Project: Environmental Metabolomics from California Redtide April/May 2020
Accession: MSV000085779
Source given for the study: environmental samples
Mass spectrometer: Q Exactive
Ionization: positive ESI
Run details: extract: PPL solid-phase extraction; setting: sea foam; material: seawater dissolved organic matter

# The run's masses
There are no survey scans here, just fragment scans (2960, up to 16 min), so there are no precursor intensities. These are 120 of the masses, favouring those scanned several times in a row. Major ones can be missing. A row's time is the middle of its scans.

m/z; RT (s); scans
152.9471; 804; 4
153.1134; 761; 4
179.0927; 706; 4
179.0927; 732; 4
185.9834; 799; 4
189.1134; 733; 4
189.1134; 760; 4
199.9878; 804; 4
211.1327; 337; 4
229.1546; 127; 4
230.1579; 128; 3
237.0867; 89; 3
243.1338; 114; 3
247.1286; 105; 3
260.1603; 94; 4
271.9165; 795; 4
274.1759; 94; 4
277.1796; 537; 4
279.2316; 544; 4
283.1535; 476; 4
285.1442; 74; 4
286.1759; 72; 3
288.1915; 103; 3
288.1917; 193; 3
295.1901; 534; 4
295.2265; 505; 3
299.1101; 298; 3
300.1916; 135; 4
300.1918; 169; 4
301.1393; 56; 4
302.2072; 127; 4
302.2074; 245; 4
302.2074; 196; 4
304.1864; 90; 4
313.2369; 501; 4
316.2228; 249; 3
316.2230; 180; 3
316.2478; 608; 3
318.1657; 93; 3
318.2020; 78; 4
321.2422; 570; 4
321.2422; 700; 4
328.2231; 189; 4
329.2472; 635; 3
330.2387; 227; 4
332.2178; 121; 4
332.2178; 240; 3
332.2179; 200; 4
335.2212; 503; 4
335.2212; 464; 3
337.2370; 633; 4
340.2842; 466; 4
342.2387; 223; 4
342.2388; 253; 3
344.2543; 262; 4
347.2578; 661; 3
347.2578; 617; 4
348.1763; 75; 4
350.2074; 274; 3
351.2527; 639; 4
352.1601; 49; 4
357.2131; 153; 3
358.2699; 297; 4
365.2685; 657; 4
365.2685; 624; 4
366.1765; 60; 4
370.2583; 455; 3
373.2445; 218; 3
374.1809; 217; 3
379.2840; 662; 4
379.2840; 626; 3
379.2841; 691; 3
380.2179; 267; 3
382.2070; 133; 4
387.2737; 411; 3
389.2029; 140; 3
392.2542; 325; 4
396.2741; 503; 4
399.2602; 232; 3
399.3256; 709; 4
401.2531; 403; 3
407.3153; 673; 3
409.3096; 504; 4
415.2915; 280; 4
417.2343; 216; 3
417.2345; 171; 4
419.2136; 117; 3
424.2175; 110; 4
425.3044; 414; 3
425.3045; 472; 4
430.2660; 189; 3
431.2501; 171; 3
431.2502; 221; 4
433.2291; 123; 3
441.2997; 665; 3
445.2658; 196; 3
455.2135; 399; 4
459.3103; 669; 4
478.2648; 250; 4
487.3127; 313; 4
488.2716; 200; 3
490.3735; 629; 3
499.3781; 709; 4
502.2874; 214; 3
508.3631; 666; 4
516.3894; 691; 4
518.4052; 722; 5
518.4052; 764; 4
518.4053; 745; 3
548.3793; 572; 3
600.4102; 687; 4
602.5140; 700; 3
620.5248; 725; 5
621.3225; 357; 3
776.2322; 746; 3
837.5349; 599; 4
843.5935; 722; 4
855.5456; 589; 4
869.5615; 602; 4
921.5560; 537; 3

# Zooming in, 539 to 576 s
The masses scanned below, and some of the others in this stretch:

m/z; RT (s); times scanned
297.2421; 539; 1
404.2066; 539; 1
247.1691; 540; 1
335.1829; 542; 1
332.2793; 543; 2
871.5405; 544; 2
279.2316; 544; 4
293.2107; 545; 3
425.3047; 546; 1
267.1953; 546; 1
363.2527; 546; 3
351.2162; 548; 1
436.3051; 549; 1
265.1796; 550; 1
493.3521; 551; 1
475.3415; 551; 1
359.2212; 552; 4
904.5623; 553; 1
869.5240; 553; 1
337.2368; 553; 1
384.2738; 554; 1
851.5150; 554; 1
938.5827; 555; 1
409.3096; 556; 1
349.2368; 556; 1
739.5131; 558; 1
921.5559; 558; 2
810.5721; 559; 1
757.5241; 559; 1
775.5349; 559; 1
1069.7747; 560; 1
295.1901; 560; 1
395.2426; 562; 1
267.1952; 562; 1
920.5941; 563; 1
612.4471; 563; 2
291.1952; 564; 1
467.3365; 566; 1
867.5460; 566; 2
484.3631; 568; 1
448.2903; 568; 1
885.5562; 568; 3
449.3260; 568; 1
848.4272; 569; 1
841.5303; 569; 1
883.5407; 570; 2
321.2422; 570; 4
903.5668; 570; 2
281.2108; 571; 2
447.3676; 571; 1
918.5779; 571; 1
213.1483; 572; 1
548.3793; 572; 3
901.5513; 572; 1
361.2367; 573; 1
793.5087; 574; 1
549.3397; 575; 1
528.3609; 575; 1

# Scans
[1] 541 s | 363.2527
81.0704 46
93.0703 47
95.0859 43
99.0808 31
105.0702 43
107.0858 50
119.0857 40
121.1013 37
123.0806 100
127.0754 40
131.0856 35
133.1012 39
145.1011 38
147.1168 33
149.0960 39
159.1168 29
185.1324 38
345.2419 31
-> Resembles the [M+H]+ spectrum of a known compound (CC1=CC(=O)C(=O)C(C)CC(CO)C(C)CC2C=C(C)C2CC1, m/z 319.2268); the precursor differs by +C2H4O. So [M+H]+ of C22H34O4. The scaffold is a hypothesis.
Peak assignments:
m/z 81.0704 C6H9+
m/z 93.0703 C7H9+
m/z 95.0859 C7H11+
m/z 99.0808 C6H11O+
m/z 105.0702 C8H9+
m/z 107.0858 C8H11+
m/z 119.0857 C9H11+
m/z 149.0960 C10H13O+
m/z 159.1168 C12H15+
m/z 185.1324 C14H17+

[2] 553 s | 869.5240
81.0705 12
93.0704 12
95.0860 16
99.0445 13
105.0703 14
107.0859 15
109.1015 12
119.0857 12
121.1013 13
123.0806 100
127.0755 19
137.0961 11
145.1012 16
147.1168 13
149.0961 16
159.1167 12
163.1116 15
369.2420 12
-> Tentative composition C46H77O15+. This ion alone may not settle the call. Estimated probability 0.68.
Peak assignments:
m/z 81.0705 C6H9+
m/z 93.0704 C7H9+
m/z 95.0860 C7H11+
m/z 99.0445 C5H7O2+
m/z 105.0703 C8H9+
m/z 107.0859 C8H11+
m/z 109.1015 C8H13+
m/z 119.0857 C9H11+
m/z 127.0755 C7H11O2+
m/z 137.0961 C9H13O+
m/z 149.0961 C10H13O+
m/z 159.1167 C12H15+
m/z 163.1116 C11H15O+
m/z 369.2420 C24H33O3+

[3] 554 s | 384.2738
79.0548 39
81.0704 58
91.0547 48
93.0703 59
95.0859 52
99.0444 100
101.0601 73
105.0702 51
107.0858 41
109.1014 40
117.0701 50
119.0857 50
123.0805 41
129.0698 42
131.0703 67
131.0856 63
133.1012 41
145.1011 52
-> A weak lead: FA 20:4;O3 methyl ester, C21H34O5, [M+NH4]+. Estimated probability 0.69.
Peak assignments:
m/z 79.0548 C6H7+
m/z 81.0704 C6H9+
m/z 91.0547 C7H7+
m/z 93.0703 C7H9+
m/z 95.0859 C7H11+
m/z 99.0444 C5H7O2+
m/z 101.0601 C5H9O2+
m/z 105.0702 C8H9+
m/z 107.0858 C8H11+
m/z 109.1014 C8H13+
m/z 117.0701 C9H9+
m/z 119.0857 C9H11+
m/z 129.0698 C10H9+
m/z 131.0703 C6H11O3+

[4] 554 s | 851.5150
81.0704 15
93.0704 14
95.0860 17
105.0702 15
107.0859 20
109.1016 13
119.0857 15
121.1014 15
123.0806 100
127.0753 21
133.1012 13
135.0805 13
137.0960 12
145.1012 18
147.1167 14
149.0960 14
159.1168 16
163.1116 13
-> Tentative composition C46H75O14+. Estimated probability 0.76.
Peak assignments:
m/z 81.0704 C6H9+
m/z 93.0704 C7H9+
m/z 95.0860 C7H11+
m/z 105.0702 C8H9+
m/z 107.0859 C8H11+
m/z 109.1016 C8H13+
m/z 119.0857 C9H11+
m/z 127.0753 C7H11O2+
m/z 135.0805 C9H11O+
m/z 137.0960 C9H13O+
m/z 149.0960 C10H13O+
m/z 159.1168 C12H15+
m/z 163.1116 C11H15O+

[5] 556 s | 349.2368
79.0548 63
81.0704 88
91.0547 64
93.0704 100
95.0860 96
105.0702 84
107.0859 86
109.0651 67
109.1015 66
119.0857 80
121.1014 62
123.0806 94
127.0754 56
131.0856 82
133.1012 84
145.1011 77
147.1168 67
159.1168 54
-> Level 3: related to the [M+H]+ ion of Corticosterone, CC12CCC(=O)C=C1CCC1C2C(O)CC2(C)C(C(=O)CO)CCC12, with +H2 (+2.0157 Da). So [M+H]+ of C21H32O4. Treat the relationship as a lead only.
Peak assignments:
m/z 79.0548 C6H7+
m/z 81.0704 C6H9+
m/z 91.0547 C7H7+
m/z 93.0704 C7H9+
m/z 95.0860 C7H11+
m/z 105.0702 C8H9+
m/z 107.0859 C8H11+
m/z 109.0651 C7H9O+
m/z 109.1015 C8H13+
m/z 119.0857 C9H11+
m/z 159.1168 C12H15+

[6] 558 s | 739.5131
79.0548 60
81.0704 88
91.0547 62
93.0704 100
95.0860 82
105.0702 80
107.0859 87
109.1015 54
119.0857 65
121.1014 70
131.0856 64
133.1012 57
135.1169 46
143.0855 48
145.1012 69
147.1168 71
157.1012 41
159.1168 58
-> Candidate ion formulas, none certain: C45H71O8+, score 0.70; C38H76O11P+, score 0.08. If right, neutral C45H70O8, [M+H]+. If C45H71O8+: fragments: 159.1168 C12H15+, 157.1012 C12H13+, 143.0855 C11H11+, 135.1169 C10H15+, 119.0857 C9H11+, 109.1015 C8H13+, 107.0859 C8H11+, 105.0702 C8H9+, 95.0860 C7H11+, 93.0704 C7H9+, 91.0547 C7H7+, 81.0704 C6H9+, 79.0548 C6H7+.

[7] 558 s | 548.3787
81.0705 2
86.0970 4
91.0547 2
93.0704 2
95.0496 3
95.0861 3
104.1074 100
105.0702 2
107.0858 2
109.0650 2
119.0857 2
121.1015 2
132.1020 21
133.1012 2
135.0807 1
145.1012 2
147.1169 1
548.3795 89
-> By mass alone: 132.1020 C6H14NO2+, 104.1074 C5H14NO+. Candidate ion formulas, none certain: C28H54NO9+, score 0.82.

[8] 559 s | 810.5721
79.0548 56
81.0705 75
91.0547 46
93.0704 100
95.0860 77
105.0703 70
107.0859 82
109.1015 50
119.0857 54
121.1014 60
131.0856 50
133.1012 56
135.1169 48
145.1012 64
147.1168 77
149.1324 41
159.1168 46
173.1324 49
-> By mass alone: 173.1324 C13H17+, 159.1168 C12H15+, 149.1324 C11H17+, 135.1169 C10H15+, 119.0857 C9H11+, 109.1015 C8H13+, 107.0859 C8H11+, 105.0703 C8H9+, 95.0860 C7H11+, 93.0704 C7H9+, 91.0547 C7H7+, 81.0705 C6H9+, 79.0548 C6H7+.

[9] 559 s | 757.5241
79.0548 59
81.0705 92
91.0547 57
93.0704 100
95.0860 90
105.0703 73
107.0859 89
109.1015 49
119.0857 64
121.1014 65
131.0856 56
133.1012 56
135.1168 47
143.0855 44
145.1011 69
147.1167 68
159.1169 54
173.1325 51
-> Composition C45H73O9+; not identified further. This ion alone may not settle the call. Estimated probability 0.91.
Peak assignments:
m/z 79.0548 C6H7+
m/z 81.0705 C6H9+
m/z 91.0547 C7H7+
m/z 93.0704 C7H9+
m/z 95.0860 C7H11+
m/z 105.0703 C8H9+
m/z 107.0859 C8H11+
m/z 109.1015 C8H13+
m/z 119.0857 C9H11+
m/z 135.1168 C10H15+
m/z 143.0855 C11H11+
m/z 159.1169 C12H15+
m/z 173.1325 C13H17+

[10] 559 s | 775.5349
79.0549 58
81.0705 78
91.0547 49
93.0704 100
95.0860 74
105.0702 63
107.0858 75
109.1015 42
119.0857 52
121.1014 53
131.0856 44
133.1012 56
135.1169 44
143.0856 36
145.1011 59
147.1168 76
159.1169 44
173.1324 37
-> Composition C45H75O10+; not identified further. Estimated probability 0.93.
Peak assignments:
m/z 79.0549 C6H7+
m/z 81.0705 C6H9+
m/z 91.0547 C7H7+
m/z 93.0704 C7H9+
m/z 95.0860 C7H11+
m/z 105.0702 C8H9+
m/z 107.0858 C8H11+
m/z 109.1015 C8H13+
m/z 119.0857 C9H11+
m/z 135.1169 C10H15+
m/z 143.0856 C11H11+
m/z 159.1169 C12H15+
m/z 173.1324 C13H17+

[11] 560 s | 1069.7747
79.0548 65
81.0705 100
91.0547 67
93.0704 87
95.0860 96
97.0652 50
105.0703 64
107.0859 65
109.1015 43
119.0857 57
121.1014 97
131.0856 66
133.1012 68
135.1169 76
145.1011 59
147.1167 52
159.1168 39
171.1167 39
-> By mass alone: 171.1167 C13H15+, 159.1168 C12H15+, 135.1169 C10H15+, 119.0857 C9H11+, 109.1015 C8H13+, 107.0859 C8H11+, 105.0703 C8H9+, 97.0652 C6H9O+, 95.0860 C7H11+, 93.0704 C7H9+, 91.0547 C7H7+, 81.0705 C6H9+, 79.0548 C6H7+.

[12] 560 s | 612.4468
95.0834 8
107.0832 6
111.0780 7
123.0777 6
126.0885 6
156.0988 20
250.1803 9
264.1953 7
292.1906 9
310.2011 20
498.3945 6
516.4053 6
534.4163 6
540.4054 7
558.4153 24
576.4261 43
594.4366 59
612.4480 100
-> Composition C34H62NO8+; not identified further. Estimated probability 0.99.
Peak assignments:
m/z 250.1803 C15H24NO2+
m/z 264.1953 C16H26NO2+
m/z 292.1906 C17H26NO3+
m/z 310.2011 C17H28NO4+
m/z 498.3945 C32H52NO3+
m/z 516.4053 C32H54NO4+
m/z 534.4163 C32H56NO5+ loss of C2H6O3
m/z 540.4054 C34H54NO4+
m/z 558.4153 C34H56NO5+ loss of 3 H2O
m/z 576.4261 C34H58NO6+ loss of 2 H2O
m/z 594.4366 C34H60NO7+ loss of H2O
m/z 612.4480 precursor

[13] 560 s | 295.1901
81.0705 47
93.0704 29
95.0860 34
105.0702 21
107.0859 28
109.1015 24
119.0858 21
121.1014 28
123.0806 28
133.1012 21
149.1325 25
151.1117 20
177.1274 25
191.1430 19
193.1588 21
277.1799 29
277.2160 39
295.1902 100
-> Tentative composition C17H27O4+. Estimated probability 0.73.
Peak assignments:
m/z 81.0705 C6H9+
m/z 93.0704 C7H9+
m/z 95.0860 C7H11+
m/z 105.0702 C8H9+
m/z 107.0859 C8H11+
m/z 109.1015 C8H13+
m/z 119.0858 C9H11+
m/z 149.1325 C11H17+
m/z 151.1117 C10H15O+
m/z 177.1274 C12H17O+
m/z 191.1430 C13H19O+
m/z 193.1588 C13H21O+
m/z 277.1799 C17H25O3+ loss of H2O
m/z 295.1902 precursor

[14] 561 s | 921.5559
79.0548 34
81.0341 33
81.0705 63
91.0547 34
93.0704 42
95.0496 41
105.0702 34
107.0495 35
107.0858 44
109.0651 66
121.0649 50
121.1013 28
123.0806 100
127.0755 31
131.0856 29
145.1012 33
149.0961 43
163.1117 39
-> Tentative composition C50H81O15+. Estimated probability 0.55.
Peak assignments:
m/z 79.0548 C6H7+
m/z 81.0341 C5H5O+
m/z 81.0705 C6H9+
m/z 91.0547 C7H7+
m/z 93.0704 C7H9+
m/z 95.0496 C6H7O+
m/z 105.0702 C8H9+
m/z 107.0495 C7H7O+
m/z 107.0858 C8H11+
m/z 109.0651 C7H9O+
m/z 121.0649 C8H9O+
m/z 127.0755 C7H11O2+
m/z 149.0961 C10H13O+
m/z 163.1117 C11H15O+

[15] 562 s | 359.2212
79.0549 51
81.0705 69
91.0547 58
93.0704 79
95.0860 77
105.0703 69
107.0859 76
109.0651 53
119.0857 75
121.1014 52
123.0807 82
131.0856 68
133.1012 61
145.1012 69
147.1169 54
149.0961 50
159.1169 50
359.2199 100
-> Formula C22H30O4, ion [M+H]+. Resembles Canrenoic acid (CC12CCC(=O)C=C1C=CC1C2CCC2(C)C1CCC2(O)CCC(=O)O) but not peak for peak; possibly an isomer.
Peak assignments:
m/z 79.0549 C6H7+
m/z 81.0705 C6H9+
m/z 91.0547 C7H7+
m/z 93.0704 C7H9+
m/z 95.0860 C7H11+
m/z 105.0703 C8H9+
m/z 107.0859 C8H11+
m/z 109.0651 C7H9O+
m/z 119.0857 C9H11+
m/z 149.0961 C10H13O+
m/z 159.1169 C12H15+
m/z 359.2199 precursor

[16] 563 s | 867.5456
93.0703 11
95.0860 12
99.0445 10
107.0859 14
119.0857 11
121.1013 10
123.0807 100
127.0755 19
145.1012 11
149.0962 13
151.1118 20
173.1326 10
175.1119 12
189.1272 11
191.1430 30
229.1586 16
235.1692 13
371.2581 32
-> [M+H]+ of C47H78O14; probably Dianemycin, COC1CCC(OC2CC(C3(C)CCC4(CC(O)C(C)C(C(C)C=C(C)C(=O)C(C)CC(C)C(=O)O)O4)O3)OC3(OC(C4OC(O)(CO)C(C)CC4C)CC3C)C2C)OC1C or a near isomer. Estimated probability 0.71.
Peak assignments:
m/z 93.0703 C7H9+
m/z 95.0860 C7H11+
m/z 99.0445 C5H7O2+
m/z 107.0859 C8H11+
m/z 119.0857 C9H11+
m/z 127.0755 C7H11O2+
m/z 149.0962 C10H13O+
m/z 151.1118 C10H15O+
m/z 173.1326 C13H17+
m/z 175.1119 C12H15O+
m/z 189.1272 C13H17O+
m/z 191.1430 C13H19O+
m/z 229.1586 C16H21O+
m/z 235.1692 C15H23O2+
m/z 371.2581 C24H35O3+

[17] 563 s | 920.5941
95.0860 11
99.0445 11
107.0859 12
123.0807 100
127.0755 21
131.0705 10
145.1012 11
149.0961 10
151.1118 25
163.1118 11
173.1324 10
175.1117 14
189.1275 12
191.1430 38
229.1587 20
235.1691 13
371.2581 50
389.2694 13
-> By mass alone: 173.1324 C13H17+, 163.1118 C11H15O+, 151.1118 C10H15O+, 149.0961 C10H13O+, 131.0705 C6H11O3+, 127.0755 C7H11O2+, 107.0859 C8H11+, 99.0445 C5H7O2+, 95.0860 C7H11+.

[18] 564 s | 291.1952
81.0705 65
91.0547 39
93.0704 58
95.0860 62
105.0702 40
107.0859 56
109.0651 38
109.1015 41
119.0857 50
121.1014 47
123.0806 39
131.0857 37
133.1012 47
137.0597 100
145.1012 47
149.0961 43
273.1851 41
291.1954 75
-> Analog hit: FA 18:4+1O | CCC=CCC1C(=O)C=CC1CCCCCCCC(=O)O | [M+H-H2O]+ | delta +15.9949 | +O. That gives C18H27O3+. Probably an extra oxygen (hydroxylated or oxidized form); the site is not known. The formula is firmer than the structure.
Peak assignments:
m/z 81.0705 C6H9+
m/z 91.0547 C7H7+
m/z 93.0704 C7H9+
m/z 95.0860 C7H11+
m/z 105.0702 C8H9+
m/z 107.0859 C8H11+
m/z 109.0651 C7H9O+
m/z 109.1015 C8H13+
m/z 119.0857 C9H11+
m/z 137.0597 C8H9O2+
m/z 149.0961 C10H13O+
m/z 273.1851 C18H25O2+ loss of H2O
m/z 291.1954 precursor

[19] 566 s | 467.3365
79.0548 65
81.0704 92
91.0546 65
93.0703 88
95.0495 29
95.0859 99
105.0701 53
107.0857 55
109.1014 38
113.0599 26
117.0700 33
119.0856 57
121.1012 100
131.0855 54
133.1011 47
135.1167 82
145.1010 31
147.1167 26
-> Composition C27H47O6+; not identified further. This ion alone may not settle the call. Estimated probability 0.95.
Peak assignments:
m/z 79.0548 C6H7+
m/z 81.0704 C6H9+
m/z 91.0546 C7H7+
m/z 93.0703 C7H9+
m/z 95.0495 C6H7O+
m/z 95.0859 C7H11+
m/z 105.0701 C8H9+
m/z 107.0857 C8H11+
m/z 109.1014 C8H13+
m/z 113.0599 C6H9O2+
m/z 117.0700 C9H9+
m/z 119.0856 C9H11+
m/z 135.1167 C10H15+

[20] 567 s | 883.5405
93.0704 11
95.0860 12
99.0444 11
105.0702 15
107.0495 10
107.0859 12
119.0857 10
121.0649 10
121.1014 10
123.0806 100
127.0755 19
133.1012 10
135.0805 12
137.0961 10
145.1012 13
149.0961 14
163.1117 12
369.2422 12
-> Tentative composition C47H79O15+. Estimated probability 0.75.
Peak assignments:
m/z 93.0704 C7H9+
m/z 95.0860 C7H11+
m/z 99.0444 C5H7O2+
m/z 105.0702 C8H9+
m/z 107.0495 C7H7O+
m/z 107.0859 C8H11+
m/z 119.0857 C9H11+
m/z 121.0649 C8H9O+
m/z 127.0755 C7H11O2+
m/z 135.0805 C9H11O+
m/z 137.0961 C9H13O+
m/z 149.0961 C10H13O+
m/z 163.1117 C11H15O+
m/z 369.2422 C24H33O3+

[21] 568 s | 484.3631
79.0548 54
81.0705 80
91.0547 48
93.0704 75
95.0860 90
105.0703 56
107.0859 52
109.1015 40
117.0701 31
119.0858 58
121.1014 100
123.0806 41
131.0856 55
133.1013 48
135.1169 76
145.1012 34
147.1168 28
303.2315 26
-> Tentative composition C27H50NO6+. Estimated probability 0.83.
Peak assignments:
m/z 79.0548 C6H7+
m/z 81.0705 C6H9+
m/z 91.0547 C7H7+
m/z 93.0704 C7H9+
m/z 95.0860 C7H11+
m/z 105.0703 C8H9+
m/z 107.0859 C8H11+
m/z 109.1015 C8H13+
m/z 117.0701 C9H9+
m/z 119.0858 C9H11+
m/z 135.1169 C10H15+

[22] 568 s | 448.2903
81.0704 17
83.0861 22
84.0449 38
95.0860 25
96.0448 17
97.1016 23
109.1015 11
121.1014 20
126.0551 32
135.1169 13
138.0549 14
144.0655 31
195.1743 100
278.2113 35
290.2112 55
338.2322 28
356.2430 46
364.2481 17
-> Candidate ion formulas, none certain: C22H42NO8+, score 0.64. If C22H42NO8+: assigned product ions: 364.2481 C21H34NO4+, 356.2430 C19H34NO5+, 338.2322 C19H32NO4+, 195.1743 C13H23O+, 135.1169 C10H15+, 109.1015 C8H13+, 97.1016 C7H13+, 95.0860 C7H11+, 83.0861 C6H11+, 81.0704 C6H9+.

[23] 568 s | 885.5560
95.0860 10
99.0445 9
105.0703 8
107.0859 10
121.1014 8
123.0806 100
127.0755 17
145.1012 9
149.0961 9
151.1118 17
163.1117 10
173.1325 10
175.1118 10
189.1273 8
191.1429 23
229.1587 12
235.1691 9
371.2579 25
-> Tentative composition C47H81O15+. Estimated probability 0.77.
Peak assignments:
m/z 95.0860 C7H11+
m/z 99.0445 C5H7O2+
m/z 105.0703 C8H9+
m/z 107.0859 C8H11+
m/z 127.0755 C7H11O2+
m/z 149.0961 C10H13O+
m/z 151.1118 C10H15O+
m/z 163.1117 C11H15O+
m/z 173.1325 C13H17+
m/z 175.1118 C12H15O+
m/z 189.1273 C13H17O+
m/z 191.1429 C13H19O+
m/z 229.1587 C16H21O+
m/z 235.1691 C15H23O2+
m/z 371.2579 C24H35O3+

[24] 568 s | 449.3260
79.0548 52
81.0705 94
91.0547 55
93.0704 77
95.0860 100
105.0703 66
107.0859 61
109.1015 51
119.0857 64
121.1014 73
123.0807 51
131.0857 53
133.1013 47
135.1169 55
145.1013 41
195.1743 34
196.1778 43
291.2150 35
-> Composition C27H45O5+; not identified further. Estimated probability 0.99.
Peak assignments:
m/z 79.0548 C6H7+
m/z 81.0705 C6H9+
m/z 91.0547 C7H7+
m/z 93.0704 C7H9+
m/z 95.0860 C7H11+
m/z 105.0703 C8H9+
m/z 107.0859 C8H11+
m/z 109.1015 C8H13+
m/z 119.0857 C9H11+
m/z 135.1169 C10H15+
m/z 195.1743 C13H23O+

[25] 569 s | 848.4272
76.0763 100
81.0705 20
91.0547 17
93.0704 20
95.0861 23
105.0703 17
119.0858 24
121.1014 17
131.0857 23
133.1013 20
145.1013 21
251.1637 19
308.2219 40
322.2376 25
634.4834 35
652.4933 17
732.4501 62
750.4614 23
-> By mass alone: 119.0858 C9H11+, 105.0703 C8H9+, 95.0861 C7H11+, 93.0704 C7H9+, 91.0547 C7H7+, 81.0705 C6H9+, 76.0763 C3H10NO+.

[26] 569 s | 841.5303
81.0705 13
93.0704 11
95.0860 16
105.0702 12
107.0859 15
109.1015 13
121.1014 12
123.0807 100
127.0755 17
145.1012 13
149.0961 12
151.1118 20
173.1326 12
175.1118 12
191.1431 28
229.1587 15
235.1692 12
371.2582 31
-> By mass alone: 173.1326 C13H17+, 151.1118 C10H15O+, 149.0961 C10H13O+, 127.0755 C7H11O2+, 109.1015 C8H13+, 107.0859 C8H11+, 105.0702 C8H9+, 95.0860 C7H11+, 93.0704 C7H9+, 81.0705 C6H9+. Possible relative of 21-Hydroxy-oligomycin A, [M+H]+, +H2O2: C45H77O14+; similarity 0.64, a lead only.

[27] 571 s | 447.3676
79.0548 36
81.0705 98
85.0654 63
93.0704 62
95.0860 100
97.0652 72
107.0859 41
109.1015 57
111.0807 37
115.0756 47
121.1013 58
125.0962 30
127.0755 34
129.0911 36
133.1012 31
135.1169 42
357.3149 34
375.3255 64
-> C25H51O6+; most likely C25H50O6 as [M+H]+. No structure assigned. Estimated probability 0.92.
Peak assignments:
m/z 79.0548 C6H7+
m/z 81.0705 C6H9+
m/z 85.0654 C5H9O+
m/z 93.0704 C7H9+
m/z 95.0860 C7H11+
m/z 97.0652 C6H9O+
m/z 107.0859 C8H11+
m/z 109.1015 C8H13+
m/z 111.0807 C7H11O+
m/z 115.0756 C6H11O2+
m/z 125.0962 C8H13O+
m/z 127.0755 C7H11O2+
m/z 129.0911 C7H13O2+
m/z 135.1169 C10H15+
m/z 357.3149 C25H41O+
m/z 375.3255 C25H43O2+

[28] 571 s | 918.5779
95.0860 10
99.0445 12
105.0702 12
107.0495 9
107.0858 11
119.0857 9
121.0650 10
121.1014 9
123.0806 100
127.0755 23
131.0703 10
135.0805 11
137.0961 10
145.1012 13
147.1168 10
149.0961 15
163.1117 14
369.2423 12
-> C47H84NO16+; most likely C47H80O16 as [M+NH4]+. No structure assigned. Estimated probability 0.99.
Peak assignments:
m/z 95.0860 C7H11+
m/z 99.0445 C5H7O2+
m/z 105.0702 C8H9+
m/z 107.0495 C7H7O+
m/z 107.0858 C8H11+
m/z 119.0857 C9H11+
m/z 121.0650 C8H9O+
m/z 127.0755 C7H11O2+
m/z 131.0703 C6H11O3+
m/z 135.0805 C9H11O+
m/z 137.0961 C9H13O+
m/z 149.0961 C10H13O+
m/z 163.1117 C11H15O+
m/z 369.2423 C24H33O3+

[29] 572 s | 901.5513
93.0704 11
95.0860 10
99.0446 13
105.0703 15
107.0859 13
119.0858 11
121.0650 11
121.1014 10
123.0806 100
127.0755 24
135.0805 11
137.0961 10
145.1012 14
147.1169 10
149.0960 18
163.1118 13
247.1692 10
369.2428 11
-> Elutes with scan 28, and the two masses fit one molecule, C47H80O16, as [M+NH4]+ there and [M+H]+ here. The ion is then C47H81O16+.
Peak assignments:
m/z 93.0704 C7H9+
m/z 95.0860 C7H11+
m/z 99.0446 C5H7O2+
m/z 105.0703 C8H9+
m/z 107.0859 C8H11+
m/z 119.0858 C9H11+
m/z 121.0650 C8H9O+
m/z 127.0755 C7H11O2+
m/z 135.0805 C9H11O+
m/z 137.0961 C9H13O+
m/z 149.0960 C10H13O+
m/z 163.1118 C11H15O+
m/z 247.1692 C16H23O2+
m/z 369.2428 C24H33O3+

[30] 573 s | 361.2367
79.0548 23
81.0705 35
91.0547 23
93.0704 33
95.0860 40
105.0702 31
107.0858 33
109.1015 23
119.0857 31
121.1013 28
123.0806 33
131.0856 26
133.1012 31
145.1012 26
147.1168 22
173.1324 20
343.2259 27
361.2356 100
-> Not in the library, but it fragments like terpestacin (CC1=CCC2(C)C(=O)C(=O)C(=C(C)CO)C2CCC(C)C(O)CCC(C)=CCC1) offset by -42.0470 = -C3H6. Likely C22H32O4, observed as [M+H]+. Treat the relationship as a lead only.
Peak assignments:
m/z 79.0548 C6H7+
m/z 81.0705 C6H9+
m/z 91.0547 C7H7+
m/z 93.0704 C7H9+
m/z 95.0860 C7H11+
m/z 105.0702 C8H9+
m/z 107.0858 C8H11+
m/z 109.1015 C8H13+
m/z 119.0857 C9H11+
m/z 173.1324 C13H17+
m/z 343.2259 C22H31O3+ loss of H2O
m/z 361.2356 precursor

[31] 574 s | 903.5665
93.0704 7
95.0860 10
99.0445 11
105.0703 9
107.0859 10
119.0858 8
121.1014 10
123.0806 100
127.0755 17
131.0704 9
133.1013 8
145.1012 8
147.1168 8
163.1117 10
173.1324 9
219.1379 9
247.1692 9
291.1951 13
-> Tentative composition C47H83O16+. This ion alone may not settle the call. Estimated probability 0.71.
Peak assignments:
m/z 93.0704 C7H9+
m/z 95.0860 C7H11+
m/z 99.0445 C5H7O2+
m/z 105.0703 C8H9+
m/z 107.0859 C8H11+
m/z 119.0858 C9H11+
m/z 127.0755 C7H11O2+
m/z 131.0704 C6H11O3+
m/z 163.1117 C11H15O+
m/z 173.1324 C13H17+
m/z 219.1379 C14H19O2+
m/z 247.1692 C16H23O2+
m/z 291.1951 C18H27O3+

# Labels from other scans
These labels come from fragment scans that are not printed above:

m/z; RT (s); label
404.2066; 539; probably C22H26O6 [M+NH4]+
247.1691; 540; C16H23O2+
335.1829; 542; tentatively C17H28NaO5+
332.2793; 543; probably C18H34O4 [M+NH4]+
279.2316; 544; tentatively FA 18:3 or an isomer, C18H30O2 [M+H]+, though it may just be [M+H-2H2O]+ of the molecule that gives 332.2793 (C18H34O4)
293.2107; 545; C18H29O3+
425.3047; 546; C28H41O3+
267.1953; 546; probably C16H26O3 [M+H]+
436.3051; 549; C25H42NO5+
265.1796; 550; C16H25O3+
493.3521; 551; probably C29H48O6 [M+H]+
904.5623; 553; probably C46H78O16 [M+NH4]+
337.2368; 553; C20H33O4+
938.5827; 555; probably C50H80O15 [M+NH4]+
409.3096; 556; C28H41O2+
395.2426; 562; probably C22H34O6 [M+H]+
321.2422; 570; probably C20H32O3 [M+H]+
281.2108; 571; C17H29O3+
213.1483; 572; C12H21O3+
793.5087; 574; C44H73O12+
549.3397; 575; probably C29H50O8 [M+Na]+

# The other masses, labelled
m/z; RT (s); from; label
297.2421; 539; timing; probably [M+H-H2O]+ of the molecule that gives 332.2793 (C18H34O4)
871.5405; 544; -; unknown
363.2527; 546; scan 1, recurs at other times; probably C22H34O4 [M+H]+ (perhaps background, or a peak's tail)
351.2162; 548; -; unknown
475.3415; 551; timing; probably [M+H-H2O]+ of the molecule that gives 493.3521 (C29H48O6)
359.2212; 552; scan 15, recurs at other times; tentatively Canrenoic acid or an isomer, C22H30O4 [M+H]+ (perhaps background, or a peak's tail)
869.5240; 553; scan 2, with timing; probably [M+H-H2O]+ of the molecule that gives 904.5623 (C46H78O16)
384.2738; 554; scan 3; tentatively FA 20:4;O3 methyl ester, C21H34O5 [M+NH4]+
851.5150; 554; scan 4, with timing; probably [M+H-2H2O]+ of the molecule that gives 904.5623 (C46H78O16)
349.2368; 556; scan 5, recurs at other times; probably C21H32O4 [M+H]+ (perhaps background, or a peak's tail)
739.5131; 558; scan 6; unknown
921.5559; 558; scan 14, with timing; probably [M+H]+ of the molecule that gives 938.5827 (C50H80O15)
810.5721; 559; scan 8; unknown
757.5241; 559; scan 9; probably C45H73O9+
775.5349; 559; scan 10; C45H75O10+
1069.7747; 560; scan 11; unknown
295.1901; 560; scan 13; tentatively C17H27O4+
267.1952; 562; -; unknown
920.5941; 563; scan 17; unknown
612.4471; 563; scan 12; C34H62NO8+
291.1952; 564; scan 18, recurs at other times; C18H27O3+ (perhaps background, or a peak's tail)
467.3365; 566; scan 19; probably C27H47O6+
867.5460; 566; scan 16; likely Dianemycin or an isomer, C47H78O14 [M+H]+
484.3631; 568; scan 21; tentatively C27H50NO6+
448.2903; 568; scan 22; unknown
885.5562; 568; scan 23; tentatively C47H81O15+
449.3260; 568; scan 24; C27H45O5+
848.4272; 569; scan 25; unknown
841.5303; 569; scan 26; unknown
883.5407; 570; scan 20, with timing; probably [M+H-H2O]+ of the molecule that gives 918.5779 (C47H80O16)
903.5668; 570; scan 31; tentatively C47H83O16+
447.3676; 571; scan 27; probably C25H50O6 [M+H]+
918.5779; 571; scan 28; probably C47H80O16 [M+NH4]+
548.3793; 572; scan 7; unknown
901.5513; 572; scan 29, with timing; probably [M+H]+ of the molecule that gives 918.5779 (C47H80O16)
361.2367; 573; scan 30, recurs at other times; probably C22H32O4 [M+H]+ (perhaps background, or a peak's tail)
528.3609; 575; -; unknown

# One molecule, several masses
- At 543 s, 2 masses probably come from one molecule, C18H34O4: 332.2793 [M+NH4]+ and 297.2421 [M+H-H2O]+.
- At 551 s, 2 masses probably come from one molecule, C29H48O6: 493.3521 [M+H]+ and 475.3415 [M+H-H2O]+.
- At 553 s, 3 masses probably come from one molecule, C46H78O16: 904.5623 [M+NH4]+, 869.5240 [M+H-H2O]+ and 851.5150 [M+H-2H2O]+.
- At 555 s, 2 masses probably come from one molecule, C50H80O15: 938.5827 [M+NH4]+ and 921.5559 [M+H]+.
- At 571 s, 3 masses probably come from one molecule, C47H80O16: 918.5779 [M+NH4]+, 901.5513 [M+H]+ and 883.5407 [M+H-H2O]+.